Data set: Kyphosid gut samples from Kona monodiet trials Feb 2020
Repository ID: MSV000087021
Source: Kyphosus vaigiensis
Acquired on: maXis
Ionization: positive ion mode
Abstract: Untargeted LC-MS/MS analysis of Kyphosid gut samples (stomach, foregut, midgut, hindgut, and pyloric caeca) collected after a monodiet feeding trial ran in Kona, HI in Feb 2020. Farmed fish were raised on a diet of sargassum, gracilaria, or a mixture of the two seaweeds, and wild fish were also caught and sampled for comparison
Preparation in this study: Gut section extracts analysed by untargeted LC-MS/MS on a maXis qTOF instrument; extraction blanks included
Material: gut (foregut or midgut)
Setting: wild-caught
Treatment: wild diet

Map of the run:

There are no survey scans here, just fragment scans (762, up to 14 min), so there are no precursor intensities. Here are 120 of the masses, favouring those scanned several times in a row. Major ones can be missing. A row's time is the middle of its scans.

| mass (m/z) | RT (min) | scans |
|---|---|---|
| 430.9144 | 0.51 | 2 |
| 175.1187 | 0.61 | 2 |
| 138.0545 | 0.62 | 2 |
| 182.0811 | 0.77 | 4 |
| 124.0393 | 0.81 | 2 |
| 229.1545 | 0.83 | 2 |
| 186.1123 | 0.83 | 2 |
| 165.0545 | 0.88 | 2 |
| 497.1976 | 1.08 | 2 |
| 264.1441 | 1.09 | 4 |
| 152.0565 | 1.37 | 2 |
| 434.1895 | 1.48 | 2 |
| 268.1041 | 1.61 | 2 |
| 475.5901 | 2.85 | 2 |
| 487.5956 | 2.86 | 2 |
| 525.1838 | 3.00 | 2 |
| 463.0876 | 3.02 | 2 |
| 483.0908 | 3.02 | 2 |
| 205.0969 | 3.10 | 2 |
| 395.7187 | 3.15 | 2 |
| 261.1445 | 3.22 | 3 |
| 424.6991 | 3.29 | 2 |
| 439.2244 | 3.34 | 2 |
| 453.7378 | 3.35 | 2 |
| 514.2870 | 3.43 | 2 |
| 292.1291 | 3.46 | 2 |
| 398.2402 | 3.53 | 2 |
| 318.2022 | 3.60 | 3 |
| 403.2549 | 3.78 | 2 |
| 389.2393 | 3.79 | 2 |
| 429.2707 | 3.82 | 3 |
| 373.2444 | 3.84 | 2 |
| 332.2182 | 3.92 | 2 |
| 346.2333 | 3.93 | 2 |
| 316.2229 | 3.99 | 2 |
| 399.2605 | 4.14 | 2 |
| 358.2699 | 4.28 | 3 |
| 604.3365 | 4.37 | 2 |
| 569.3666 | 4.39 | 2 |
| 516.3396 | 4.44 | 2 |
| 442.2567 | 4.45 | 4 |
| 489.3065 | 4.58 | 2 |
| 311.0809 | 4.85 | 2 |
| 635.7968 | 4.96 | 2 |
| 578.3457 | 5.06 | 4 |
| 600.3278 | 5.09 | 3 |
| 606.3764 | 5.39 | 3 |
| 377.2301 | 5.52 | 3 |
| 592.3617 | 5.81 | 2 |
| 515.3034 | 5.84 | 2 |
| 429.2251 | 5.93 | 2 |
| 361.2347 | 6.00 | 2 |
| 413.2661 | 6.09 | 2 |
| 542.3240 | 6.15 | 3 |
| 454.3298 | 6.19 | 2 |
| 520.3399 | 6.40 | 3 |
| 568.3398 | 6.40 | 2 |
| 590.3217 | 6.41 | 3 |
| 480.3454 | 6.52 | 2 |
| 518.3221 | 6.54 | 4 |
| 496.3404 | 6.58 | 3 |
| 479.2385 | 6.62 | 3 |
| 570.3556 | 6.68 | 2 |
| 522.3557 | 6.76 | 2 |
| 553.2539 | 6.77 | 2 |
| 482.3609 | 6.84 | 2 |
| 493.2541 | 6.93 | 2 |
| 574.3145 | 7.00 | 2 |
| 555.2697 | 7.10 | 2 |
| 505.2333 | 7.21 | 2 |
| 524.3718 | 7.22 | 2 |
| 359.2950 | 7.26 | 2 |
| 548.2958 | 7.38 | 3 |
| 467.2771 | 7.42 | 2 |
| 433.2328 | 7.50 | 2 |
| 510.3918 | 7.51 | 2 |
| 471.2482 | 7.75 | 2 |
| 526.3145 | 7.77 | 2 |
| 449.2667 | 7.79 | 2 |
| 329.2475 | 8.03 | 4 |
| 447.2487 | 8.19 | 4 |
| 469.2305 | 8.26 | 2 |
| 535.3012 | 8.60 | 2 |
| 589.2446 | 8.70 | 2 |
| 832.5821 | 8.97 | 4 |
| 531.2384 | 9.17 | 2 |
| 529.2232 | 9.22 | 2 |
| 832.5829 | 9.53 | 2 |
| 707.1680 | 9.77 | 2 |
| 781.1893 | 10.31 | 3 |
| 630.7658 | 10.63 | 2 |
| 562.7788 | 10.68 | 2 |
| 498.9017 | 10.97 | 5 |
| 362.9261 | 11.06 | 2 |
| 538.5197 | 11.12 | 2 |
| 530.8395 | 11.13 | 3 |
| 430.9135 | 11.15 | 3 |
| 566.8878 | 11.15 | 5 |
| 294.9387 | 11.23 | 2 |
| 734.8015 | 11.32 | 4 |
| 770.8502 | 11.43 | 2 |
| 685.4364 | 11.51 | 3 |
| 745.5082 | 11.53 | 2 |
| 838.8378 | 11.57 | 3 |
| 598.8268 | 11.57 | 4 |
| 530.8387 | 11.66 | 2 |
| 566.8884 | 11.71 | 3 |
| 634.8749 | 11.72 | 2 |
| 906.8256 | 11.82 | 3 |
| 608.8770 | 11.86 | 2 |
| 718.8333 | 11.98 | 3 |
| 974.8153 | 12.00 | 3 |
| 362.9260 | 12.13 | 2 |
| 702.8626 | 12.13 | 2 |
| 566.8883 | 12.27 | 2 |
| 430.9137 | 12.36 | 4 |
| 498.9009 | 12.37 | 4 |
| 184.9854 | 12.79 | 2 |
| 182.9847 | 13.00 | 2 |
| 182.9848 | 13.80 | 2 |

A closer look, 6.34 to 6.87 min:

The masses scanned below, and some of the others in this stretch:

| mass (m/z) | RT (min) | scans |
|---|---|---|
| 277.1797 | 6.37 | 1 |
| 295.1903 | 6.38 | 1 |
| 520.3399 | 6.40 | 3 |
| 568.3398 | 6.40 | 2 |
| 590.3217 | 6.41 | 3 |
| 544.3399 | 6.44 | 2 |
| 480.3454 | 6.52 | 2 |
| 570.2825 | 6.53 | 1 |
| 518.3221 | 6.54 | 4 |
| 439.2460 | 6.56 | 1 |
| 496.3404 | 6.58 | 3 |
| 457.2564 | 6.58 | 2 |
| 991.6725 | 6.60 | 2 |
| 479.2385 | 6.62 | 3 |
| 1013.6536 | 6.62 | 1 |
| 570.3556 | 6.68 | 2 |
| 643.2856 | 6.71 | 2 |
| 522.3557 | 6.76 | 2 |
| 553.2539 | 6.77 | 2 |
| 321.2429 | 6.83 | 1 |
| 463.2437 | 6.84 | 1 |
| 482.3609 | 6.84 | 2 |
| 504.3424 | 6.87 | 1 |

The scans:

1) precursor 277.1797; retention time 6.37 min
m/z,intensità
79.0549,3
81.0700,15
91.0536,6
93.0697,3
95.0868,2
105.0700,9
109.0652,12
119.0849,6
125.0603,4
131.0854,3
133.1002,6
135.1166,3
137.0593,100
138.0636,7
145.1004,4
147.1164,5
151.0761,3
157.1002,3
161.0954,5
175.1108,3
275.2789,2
The ion is C17H25O3+.

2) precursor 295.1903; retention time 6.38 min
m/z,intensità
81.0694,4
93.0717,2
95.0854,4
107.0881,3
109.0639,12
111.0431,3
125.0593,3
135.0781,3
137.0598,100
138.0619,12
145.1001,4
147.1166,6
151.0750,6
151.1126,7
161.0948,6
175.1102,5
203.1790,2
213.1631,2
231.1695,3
Best ion formula, uncertain: C17H27O4+. A better scan would help confirm this.

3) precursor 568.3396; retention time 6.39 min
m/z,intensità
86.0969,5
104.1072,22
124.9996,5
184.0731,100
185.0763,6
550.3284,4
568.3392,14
LPC 22:6, C30H50NO7P, [M+H]+; lysophosphatidylcholine by its class-specific fragments. The chain is known only by its carbons and double bonds.

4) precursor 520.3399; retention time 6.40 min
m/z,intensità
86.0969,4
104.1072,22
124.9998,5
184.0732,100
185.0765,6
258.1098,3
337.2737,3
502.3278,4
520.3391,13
Level 3: LPC 18:2 | C26H50NO7P | [M+H]+. The chain is known only by its carbons and double bonds.

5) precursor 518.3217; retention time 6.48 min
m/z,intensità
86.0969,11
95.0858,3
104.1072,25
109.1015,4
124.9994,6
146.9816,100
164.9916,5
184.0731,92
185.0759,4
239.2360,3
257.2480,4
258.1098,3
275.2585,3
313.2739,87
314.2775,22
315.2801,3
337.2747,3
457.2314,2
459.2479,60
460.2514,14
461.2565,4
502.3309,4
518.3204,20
[M+Na]+ of C24H50NO7P. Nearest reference: LPC 16:0; the fit is partial. Compound class: lysophosphatidylcholine.

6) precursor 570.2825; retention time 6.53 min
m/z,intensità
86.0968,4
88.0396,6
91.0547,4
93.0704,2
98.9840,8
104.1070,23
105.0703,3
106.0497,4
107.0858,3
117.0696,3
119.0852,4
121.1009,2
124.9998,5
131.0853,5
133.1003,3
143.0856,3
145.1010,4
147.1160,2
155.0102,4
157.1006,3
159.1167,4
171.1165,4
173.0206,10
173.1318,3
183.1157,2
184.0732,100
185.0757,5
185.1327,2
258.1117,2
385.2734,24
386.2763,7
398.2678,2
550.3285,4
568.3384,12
Ion C28H45NO9P+, likely [M+H]+ of C28H44NO9P; structure open. Class: Glycerophospholipids.

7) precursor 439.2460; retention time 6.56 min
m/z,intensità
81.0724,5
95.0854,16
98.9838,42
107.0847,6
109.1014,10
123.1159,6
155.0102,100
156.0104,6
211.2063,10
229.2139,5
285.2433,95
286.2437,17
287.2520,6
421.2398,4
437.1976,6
The ion is C20H40O8P+. Class: Glycerophospholipids.

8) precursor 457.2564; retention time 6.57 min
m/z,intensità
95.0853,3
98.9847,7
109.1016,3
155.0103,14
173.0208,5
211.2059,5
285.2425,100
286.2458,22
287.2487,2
Tentatively the lipid LPG 14:0 (C20H41O9P, [M+H]+).

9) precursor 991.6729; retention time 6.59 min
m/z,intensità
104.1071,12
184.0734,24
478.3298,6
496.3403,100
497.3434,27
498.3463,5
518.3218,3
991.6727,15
Elutes with scan 5, and together they fit one molecule, C24H50NO7P, as [M+Na]+ there and [2M+H]+ here. That would make the ion C48H101N2O14P2+.

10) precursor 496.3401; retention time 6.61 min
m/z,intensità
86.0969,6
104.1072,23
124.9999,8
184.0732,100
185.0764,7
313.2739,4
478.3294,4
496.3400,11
Appears at about the same time as scan 5, and together they fit one molecule, C24H50NO7P, as [M+Na]+ there and [M+H]+ here. Level 3: LPC 16:0 | C24H50NO7P | [M+H]+. Branching and the place of the chain on the backbone are not determined.

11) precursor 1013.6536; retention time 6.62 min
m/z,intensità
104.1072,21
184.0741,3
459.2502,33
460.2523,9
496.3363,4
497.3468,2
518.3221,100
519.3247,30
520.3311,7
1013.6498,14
Elutes with scan 10, and the two masses fit one molecule, C24H50NO7P, as [M+H]+ there and [2M+Na]+ here. That would make the ion C48H100N2NaO14P2+.

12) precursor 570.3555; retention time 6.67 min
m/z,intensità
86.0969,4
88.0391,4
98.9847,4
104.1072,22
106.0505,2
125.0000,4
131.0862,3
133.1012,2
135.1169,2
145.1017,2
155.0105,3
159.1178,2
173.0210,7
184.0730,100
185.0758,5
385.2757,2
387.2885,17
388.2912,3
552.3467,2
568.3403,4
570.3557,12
[M+H]+ of LPC 22:5, C30H52NO7P (rule-based lipid annotation).

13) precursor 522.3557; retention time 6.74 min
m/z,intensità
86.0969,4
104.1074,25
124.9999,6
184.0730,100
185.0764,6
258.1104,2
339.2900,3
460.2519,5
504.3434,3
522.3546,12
lysophosphatidylcholine; LPC 18:1; C26H52NO7P; [M+H]+. The chain is known only by its carbons and double bonds.

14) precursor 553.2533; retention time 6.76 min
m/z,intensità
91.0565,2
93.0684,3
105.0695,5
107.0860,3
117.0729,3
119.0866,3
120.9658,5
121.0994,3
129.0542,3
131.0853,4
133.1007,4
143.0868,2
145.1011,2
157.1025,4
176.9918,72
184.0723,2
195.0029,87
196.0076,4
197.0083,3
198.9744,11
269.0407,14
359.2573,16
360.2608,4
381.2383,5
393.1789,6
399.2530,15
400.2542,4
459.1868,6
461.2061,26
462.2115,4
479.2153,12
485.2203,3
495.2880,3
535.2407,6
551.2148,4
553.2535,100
Likely the lipid LPG 20:5 (C26H43O9P, [M+Na]+).

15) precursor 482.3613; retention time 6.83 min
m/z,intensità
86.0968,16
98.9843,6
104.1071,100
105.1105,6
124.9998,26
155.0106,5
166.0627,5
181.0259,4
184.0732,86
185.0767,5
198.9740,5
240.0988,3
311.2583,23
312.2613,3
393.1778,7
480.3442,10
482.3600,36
Tentative: LPC O-16:0 (C24H52NO6P, [M+H]+). The spectrum gives chain length, not branching or attachment site. Class: ether lysophosphatidylcholine.

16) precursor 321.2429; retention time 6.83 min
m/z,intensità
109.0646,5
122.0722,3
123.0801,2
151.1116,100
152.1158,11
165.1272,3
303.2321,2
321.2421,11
The ion is C20H33O3+.

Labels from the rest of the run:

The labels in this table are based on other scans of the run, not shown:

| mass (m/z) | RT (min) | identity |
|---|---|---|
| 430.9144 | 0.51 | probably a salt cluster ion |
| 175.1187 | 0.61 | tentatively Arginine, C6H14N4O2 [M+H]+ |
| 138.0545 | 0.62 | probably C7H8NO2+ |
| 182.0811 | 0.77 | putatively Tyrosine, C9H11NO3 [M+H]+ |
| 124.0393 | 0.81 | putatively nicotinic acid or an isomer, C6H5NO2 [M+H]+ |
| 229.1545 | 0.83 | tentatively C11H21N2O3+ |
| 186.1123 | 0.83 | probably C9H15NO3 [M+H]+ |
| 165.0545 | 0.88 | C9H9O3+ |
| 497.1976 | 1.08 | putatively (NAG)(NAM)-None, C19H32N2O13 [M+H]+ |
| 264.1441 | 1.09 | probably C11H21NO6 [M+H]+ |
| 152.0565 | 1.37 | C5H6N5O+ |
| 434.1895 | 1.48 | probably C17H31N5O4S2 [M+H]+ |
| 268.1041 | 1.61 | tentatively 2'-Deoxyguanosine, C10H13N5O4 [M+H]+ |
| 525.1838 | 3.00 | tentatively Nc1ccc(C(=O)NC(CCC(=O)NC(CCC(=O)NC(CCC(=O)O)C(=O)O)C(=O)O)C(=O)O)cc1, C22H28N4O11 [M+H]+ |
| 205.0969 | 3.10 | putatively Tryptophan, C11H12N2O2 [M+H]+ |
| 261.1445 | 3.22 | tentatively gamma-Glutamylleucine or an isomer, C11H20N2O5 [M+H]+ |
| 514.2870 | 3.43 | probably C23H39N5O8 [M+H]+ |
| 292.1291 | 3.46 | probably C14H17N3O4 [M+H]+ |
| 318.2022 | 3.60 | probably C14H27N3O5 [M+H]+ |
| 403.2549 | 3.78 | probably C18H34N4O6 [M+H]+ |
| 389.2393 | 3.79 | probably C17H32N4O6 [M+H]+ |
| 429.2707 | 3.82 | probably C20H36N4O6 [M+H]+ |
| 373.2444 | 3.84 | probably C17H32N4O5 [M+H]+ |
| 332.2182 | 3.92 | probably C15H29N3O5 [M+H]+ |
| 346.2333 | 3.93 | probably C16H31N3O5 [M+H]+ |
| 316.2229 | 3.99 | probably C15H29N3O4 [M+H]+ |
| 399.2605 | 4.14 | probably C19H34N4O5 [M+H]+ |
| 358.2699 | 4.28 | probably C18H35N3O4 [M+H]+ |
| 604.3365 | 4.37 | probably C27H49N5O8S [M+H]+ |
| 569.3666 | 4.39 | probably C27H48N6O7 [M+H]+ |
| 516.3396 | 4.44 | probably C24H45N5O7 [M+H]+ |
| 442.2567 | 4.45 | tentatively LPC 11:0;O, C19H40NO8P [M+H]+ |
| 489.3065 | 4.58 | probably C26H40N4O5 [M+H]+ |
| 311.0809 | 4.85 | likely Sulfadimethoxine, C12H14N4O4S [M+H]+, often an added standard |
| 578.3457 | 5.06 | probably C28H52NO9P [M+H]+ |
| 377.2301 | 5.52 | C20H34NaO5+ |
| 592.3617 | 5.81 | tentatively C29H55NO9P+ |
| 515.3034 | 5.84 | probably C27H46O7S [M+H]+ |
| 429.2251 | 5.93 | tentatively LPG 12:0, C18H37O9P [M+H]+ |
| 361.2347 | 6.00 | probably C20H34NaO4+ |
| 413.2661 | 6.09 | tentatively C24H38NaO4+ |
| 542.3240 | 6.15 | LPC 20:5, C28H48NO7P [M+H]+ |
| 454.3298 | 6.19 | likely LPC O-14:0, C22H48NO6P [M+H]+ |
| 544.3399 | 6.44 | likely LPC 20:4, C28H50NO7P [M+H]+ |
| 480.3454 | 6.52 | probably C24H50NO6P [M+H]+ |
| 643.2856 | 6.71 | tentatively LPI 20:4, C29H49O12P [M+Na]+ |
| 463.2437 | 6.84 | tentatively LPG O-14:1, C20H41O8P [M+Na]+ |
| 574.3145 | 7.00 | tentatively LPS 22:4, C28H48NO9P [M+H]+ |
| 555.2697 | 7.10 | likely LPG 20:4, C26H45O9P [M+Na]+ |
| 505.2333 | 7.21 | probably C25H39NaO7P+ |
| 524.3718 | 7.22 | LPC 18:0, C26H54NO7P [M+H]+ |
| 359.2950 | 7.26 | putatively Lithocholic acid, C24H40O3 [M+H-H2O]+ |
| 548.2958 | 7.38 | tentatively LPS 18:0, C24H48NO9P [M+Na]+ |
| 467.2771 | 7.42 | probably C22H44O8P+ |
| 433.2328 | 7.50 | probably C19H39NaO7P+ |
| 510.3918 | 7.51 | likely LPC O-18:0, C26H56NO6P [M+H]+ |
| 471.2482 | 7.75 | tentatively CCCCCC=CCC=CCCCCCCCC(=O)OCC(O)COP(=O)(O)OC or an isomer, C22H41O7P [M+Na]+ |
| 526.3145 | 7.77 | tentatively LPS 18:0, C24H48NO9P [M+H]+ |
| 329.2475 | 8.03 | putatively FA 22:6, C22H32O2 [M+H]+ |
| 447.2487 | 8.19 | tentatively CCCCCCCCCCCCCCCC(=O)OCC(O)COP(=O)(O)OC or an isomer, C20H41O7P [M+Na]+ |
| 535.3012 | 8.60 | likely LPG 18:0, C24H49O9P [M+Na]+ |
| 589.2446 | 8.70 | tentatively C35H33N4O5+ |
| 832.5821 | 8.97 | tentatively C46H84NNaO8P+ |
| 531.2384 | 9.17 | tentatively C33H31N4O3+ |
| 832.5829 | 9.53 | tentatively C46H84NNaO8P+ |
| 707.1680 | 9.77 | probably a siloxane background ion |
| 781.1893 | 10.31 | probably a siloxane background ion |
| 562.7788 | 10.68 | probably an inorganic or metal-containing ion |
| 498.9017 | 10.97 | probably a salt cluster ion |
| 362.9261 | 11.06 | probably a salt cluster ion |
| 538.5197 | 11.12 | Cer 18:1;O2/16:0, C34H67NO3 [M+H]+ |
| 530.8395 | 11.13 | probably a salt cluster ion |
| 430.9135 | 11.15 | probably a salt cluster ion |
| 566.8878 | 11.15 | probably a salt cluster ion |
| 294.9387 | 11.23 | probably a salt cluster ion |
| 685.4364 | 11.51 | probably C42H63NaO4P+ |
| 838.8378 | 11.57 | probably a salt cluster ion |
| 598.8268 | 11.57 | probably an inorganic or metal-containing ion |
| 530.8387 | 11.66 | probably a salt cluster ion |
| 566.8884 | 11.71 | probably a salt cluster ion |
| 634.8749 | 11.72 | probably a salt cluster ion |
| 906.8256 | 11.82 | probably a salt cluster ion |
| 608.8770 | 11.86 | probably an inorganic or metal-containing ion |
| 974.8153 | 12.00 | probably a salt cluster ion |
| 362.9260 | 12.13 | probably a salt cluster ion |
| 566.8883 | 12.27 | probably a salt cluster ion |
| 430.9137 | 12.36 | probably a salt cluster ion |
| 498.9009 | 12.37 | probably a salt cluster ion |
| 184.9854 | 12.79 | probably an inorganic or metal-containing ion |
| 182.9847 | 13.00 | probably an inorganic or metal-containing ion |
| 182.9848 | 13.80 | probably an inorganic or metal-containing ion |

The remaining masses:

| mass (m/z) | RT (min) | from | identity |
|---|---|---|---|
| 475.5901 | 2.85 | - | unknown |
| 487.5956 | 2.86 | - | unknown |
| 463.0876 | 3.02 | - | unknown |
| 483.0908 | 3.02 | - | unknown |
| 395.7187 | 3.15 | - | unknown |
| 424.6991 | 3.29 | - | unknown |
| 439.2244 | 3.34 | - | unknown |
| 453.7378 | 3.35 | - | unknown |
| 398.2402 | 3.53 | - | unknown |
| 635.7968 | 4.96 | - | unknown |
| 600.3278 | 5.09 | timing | probably [M+Na]+ of the molecule that gives 578.3457 (C28H52NO9P) |
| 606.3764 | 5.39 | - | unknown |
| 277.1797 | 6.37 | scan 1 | C17H25O3+ |
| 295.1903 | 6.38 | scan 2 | tentatively C17H27O4+ |
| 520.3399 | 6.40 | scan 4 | LPC 18:2, C26H50NO7P [M+H]+ |
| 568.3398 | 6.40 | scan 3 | LPC 22:6, C30H50NO7P [M+H]+ |
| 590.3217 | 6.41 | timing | probably [M+Na]+ of the molecule that gives 568.3398 (LPC 22:6) |
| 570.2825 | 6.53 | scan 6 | probably C28H44NO9P [M+H]+ |
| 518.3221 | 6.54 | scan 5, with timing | probably [M+Na]+ of the molecule that gives 496.3404 (LPC 16:0) |
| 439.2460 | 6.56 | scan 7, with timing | probably [M+H-H2O]+ of the molecule that gives 457.2564 (tentatively LPG 14:0) |
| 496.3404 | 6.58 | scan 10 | LPC 16:0, C24H50NO7P [M+H]+ |
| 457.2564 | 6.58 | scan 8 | tentatively LPG 14:0, C20H41O9P [M+H]+ |
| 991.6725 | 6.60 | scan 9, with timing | probably [2M+H]+ of the molecule that gives 496.3404 (LPC 16:0) |
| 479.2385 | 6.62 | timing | probably [M+Na]+ of the molecule that gives 457.2564 (tentatively LPG 14:0) |
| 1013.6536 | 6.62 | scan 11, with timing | probably [2M+Na]+ of the molecule that gives 496.3404 (LPC 16:0) |
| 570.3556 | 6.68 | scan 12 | LPC 22:5, C30H52NO7P [M+H]+ |
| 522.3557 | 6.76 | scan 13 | LPC 18:1, C26H52NO7P [M+H]+ |
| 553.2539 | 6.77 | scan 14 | likely LPG 20:5, C26H43O9P [M+Na]+ |
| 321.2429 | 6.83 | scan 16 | C20H33O3+ |
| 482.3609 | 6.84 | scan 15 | tentatively LPC O-16:0 or an isomer, C24H52NO6P [M+H]+ |
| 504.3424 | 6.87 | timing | probably [M+Na]+ of the molecule that gives 482.3609 (tentatively LPC O-16:0 or an isomer) |
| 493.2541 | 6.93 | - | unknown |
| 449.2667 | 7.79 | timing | probably [M+H]+ of the molecule that gives 471.2482 (tentatively CCCCCC=CCC=CCCCCCCCC(=O)OCC(O)COP(=O)(O)OC or an isomer) |
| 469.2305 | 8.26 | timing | probably [M+2Na-H]+ of the molecule that gives 447.2487 (tentatively CCCCCCCCCCCCCCCC(=O)OCC(O)COP(=O)(O)OC or an isomer) |
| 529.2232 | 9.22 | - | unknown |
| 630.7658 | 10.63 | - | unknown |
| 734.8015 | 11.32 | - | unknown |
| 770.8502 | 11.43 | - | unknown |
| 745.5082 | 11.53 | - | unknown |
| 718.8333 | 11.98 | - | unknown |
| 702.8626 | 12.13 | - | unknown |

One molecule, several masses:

- At 5.06 min, 2 masses probably come from one molecule, C28H52NO9P: 578.3457 [M+H]+ and 600.3278 [M+Na]+.
- At 6.40 min, 2 masses probably come from one molecule, LPC 22:6 (C30H50NO7P): 568.3398 [M+H]+ and 590.3217 [M+Na]+.
- At 6.58 min, 4 masses probably come from one molecule, LPC 16:0 (C24H50NO7P): 496.3404 [M+H]+, 518.3221 [M+Na]+, 991.6725 [2M+H]+ and 1013.6536 [2M+Na]+.
- At 6.58 min, 3 masses probably come from one molecule, tentatively LPG 14:0 (C20H41O9P): 457.2564 [M+H]+, 479.2385 [M+Na]+ and 439.2460 [M+H-H2O]+.
- At 6.84 min, 2 masses probably come from one molecule, tentatively LPC O-16:0 or an isomer (C24H52NO6P): 482.3609 [M+H]+ and 504.3424 [M+Na]+.
- At 7.75 min, 2 masses probably come from one molecule, tentatively CCCCCC=CCC=CCCCCCCCC(=O)OCC(O)COP(=O)(O)OC or an isomer (C22H41O7P): 471.2482 [M+Na]+ and 449.2667 [M+H]+.
- At 8.19 min, 2 masses probably come from one molecule, tentatively CCCCCCCCCCCCCCCC(=O)OCC(O)COP(=O)(O)OC or an isomer (C20H41O7P): 447.2487 [M+Na]+ and 469.2305 [M+2Na-H]+.